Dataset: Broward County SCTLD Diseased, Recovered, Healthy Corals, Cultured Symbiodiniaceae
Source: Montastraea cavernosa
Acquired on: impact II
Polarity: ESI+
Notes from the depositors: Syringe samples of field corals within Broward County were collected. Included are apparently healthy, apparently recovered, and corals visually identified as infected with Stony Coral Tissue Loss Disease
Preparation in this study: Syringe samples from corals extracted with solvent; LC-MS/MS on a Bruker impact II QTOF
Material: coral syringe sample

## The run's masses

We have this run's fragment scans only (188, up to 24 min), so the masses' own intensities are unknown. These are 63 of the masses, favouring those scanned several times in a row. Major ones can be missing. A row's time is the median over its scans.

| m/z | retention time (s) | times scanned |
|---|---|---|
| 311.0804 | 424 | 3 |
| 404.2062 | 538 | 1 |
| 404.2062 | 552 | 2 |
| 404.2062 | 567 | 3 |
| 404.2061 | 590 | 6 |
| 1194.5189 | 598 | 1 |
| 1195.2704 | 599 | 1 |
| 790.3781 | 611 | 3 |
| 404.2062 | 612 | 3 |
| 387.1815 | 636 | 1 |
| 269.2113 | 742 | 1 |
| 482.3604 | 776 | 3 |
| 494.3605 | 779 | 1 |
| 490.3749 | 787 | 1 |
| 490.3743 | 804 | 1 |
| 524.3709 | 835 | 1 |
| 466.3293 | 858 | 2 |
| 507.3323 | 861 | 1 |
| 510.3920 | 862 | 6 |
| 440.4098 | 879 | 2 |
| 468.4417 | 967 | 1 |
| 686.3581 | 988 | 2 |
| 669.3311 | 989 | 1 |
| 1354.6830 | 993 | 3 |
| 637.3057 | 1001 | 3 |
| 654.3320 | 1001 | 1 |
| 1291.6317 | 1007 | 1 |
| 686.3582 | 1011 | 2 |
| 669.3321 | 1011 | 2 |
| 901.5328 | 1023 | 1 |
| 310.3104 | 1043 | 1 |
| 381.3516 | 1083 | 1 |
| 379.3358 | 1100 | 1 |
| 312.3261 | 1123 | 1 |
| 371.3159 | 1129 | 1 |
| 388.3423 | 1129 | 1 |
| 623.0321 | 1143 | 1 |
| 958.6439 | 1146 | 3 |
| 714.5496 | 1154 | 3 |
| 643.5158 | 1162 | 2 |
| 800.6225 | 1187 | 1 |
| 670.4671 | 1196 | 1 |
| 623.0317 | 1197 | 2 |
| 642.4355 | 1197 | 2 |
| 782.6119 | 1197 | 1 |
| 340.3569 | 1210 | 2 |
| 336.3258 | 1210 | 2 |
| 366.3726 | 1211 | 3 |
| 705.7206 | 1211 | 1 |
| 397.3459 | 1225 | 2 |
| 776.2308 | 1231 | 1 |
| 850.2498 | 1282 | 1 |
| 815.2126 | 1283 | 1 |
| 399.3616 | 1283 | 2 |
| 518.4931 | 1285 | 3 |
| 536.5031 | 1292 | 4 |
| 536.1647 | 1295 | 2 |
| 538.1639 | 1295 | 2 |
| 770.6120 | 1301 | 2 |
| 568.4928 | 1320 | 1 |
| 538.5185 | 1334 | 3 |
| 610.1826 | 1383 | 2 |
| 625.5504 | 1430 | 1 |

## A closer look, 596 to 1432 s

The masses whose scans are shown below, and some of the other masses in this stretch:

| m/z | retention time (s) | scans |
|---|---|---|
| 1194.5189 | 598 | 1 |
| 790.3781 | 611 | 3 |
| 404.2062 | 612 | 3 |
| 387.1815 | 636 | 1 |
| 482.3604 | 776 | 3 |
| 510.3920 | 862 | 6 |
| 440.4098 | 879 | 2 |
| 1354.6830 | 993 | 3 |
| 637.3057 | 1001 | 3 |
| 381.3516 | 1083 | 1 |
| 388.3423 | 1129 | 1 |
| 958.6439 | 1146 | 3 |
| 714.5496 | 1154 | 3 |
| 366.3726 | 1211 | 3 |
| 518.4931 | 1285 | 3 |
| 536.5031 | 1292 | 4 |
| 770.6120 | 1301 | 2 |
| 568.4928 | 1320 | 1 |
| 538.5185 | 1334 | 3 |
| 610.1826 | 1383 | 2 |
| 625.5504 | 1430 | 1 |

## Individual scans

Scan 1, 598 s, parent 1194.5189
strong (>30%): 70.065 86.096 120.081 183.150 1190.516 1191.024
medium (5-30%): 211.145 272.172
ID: By mass alone: 120.081 C8H10N+, 86.096 C5H12N+, 70.065 C4H8N+. Often a marker: 120.081 (phenylalanine immonium), 86.096 (leucine or isoleucine immonium), 70.065 (proline immonium); isomers are possible.

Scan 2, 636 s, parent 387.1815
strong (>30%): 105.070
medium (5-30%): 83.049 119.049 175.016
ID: C22H27O6+; most likely C22H26O6 as [M+H]+. No structure assigned. This scan alone may not settle the call. Estimated probability 0.76.
Assigned peaks:
  m/z 119.049 C8H7O+
  m/z 105.070 C8H9+
  m/z 83.049 C5H7O+
Ranked candidates for C22H26O6 [M+H]+:
  Cc1ccc(C2OC3COC(c4ccc(C)cc4)OC3C(C(O)CO)O2)cc1: 37%
  Cc1ccccc1C1OC2COC(c3ccccc3C)OC2C(C(O)CO)O1: 5%
  Cc1ccc(C2OCC(C3OC(c4ccc(C)cc4)OC3C(O)CO)O2)cc1: 3%
  Cc1ccc(C2OCC(C(O)C(O)C3COC(c4ccc(C)cc4)O3)O2)cc1: 3%
  something else: 52%

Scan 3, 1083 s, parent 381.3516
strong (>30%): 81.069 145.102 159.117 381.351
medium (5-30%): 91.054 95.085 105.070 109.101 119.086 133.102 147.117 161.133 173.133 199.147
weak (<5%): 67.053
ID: C28H45+; most likely C28H48O2 as [M+H-2H2O]+. No structure assigned. Estimated probability 0.77. Likely class: Steroids and steroid derivatives.
Assigned peaks:
  m/z 381.351 C28H45+ precursor
  m/z 199.147 C15H19+
  m/z 173.133 C13H17+
  m/z 161.133 C12H17+
  m/z 159.117 C12H15+
  m/z 147.117 C11H15+
  m/z 145.102 C11H13+
  m/z 133.102 C10H13+
  m/z 119.086 C9H11+
  m/z 109.101 C8H13+
  m/z 105.070 C8H9+
  m/z 95.085 C7H11+
  m/z 91.054 C7H7+
  m/z 81.069 C6H9+
  m/z 67.053 C5H7+

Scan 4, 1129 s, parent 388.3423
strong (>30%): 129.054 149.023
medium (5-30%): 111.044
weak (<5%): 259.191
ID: Tentative composition C22H46NO4+.

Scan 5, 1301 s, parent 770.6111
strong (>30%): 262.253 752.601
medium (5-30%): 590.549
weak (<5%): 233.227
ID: A weak lead: HexCer 38:2;O3, C44H83NO9, [M+H]+. Estimated probability 0.68.
Assigned peaks:
  m/z 752.601 C44H82NO8+ loss of H2O
  m/z 590.549 C38H72NO3+
  m/z 262.253 C18H32N+

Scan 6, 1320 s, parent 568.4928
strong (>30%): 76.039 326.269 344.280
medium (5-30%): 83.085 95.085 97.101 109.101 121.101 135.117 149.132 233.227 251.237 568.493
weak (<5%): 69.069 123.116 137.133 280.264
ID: [M+H]+ of C34H65NO5; a weak lead is CC(C)CCCCCCCCCCCC(=O)OC(CCCCCCCCCCCC(C)C)CC(=O)NCC(=O)O or something close to it. Estimated probability 0.54. Likely class: Carboxylic acids and derivatives.
Assigned peaks:
  m/z 568.493 C34H66NO5+ precursor
  m/z 344.280 C19H38NO4+
  m/z 326.269 C19H36NO3+
  m/z 251.237 C17H31O+
  m/z 233.227 C17H29+
  m/z 149.132 C11H17+
  m/z 135.117 C10H15+
  m/z 123.116 C9H15+
  m/z 121.101 C9H13+
  m/z 109.101 C8H13+
  m/z 97.101 C7H13+
  m/z 95.085 C7H11+
  m/z 83.085 C6H11+
  m/z 76.039 C2H6NO2+
  m/z 69.069 C5H9+

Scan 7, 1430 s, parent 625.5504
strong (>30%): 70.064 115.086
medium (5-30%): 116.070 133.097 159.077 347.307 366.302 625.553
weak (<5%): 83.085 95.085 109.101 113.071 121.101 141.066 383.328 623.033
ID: C37H73N2O5+; most likely C37H72N2O5 as [M+H]+. No structure assigned. Estimated probability 0.99. Likely class: Carboxylic acids and derivatives.
Assigned peaks:
  m/z 625.553 C37H73N2O5+ precursor
  m/z 159.077 C6H11N2O3+
  m/z 133.097 C5H13N2O2+
  m/z 116.070 C5H10NO2+
  m/z 115.086 C5H11N2O+
  m/z 95.085 C7H11+
  m/z 70.064 C4H8N+
Ranked candidates for C37H72N2O5 [M+H]+:
  Ornithine-containing lipid, CC(C)CCCCCCCCCCCC(=O)OC(CCCCCCCCCCCC(C)C)CC(=O)NC(CCCN)C(=O)O: 13%
  something else: 87%

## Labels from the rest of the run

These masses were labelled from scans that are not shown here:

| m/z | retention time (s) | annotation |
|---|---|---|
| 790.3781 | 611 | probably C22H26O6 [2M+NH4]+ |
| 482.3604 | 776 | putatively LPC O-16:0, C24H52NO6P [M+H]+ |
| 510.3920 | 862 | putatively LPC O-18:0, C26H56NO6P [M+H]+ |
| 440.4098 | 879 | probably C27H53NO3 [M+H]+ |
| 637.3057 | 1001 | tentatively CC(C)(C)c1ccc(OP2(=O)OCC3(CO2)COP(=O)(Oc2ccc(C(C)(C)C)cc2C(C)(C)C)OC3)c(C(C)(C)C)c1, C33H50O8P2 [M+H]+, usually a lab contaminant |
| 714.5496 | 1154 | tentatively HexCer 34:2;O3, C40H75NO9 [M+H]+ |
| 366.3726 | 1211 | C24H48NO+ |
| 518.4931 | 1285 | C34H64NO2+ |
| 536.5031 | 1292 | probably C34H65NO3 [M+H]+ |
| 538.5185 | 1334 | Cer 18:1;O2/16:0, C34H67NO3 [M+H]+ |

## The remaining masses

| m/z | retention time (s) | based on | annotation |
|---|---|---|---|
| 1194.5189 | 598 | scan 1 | unlabelled |
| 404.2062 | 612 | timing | probably [M+NH4]+ of the molecule that gives 790.3781 (C22H26O6) |
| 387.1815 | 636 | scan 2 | probably C22H26O6 [M+H]+ |
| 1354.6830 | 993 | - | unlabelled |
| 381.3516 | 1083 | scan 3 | probably C28H48O2 [M+H-2H2O]+ |
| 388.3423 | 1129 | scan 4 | tentatively C22H46NO4+ |
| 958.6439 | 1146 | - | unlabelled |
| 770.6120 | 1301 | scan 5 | tentatively HexCer 38:2;O3, C44H83NO9 [M+H]+ |
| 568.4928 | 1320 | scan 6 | tentatively CC(C)CCCCCCCCCCCC(=O)OC(CCCCCCCCCCCC(C)C)CC(=O)NCC(=O)O or an isomer, C34H65NO5 [M+H]+ |
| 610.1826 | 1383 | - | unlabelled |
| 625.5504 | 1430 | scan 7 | probably C37H72N2O5 [M+H]+ |

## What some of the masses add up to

- At 611 s, 2 masses probably come from one molecule, C22H26O6: 790.3781 [2M+NH4]+ and 404.2062 [M+NH4]+.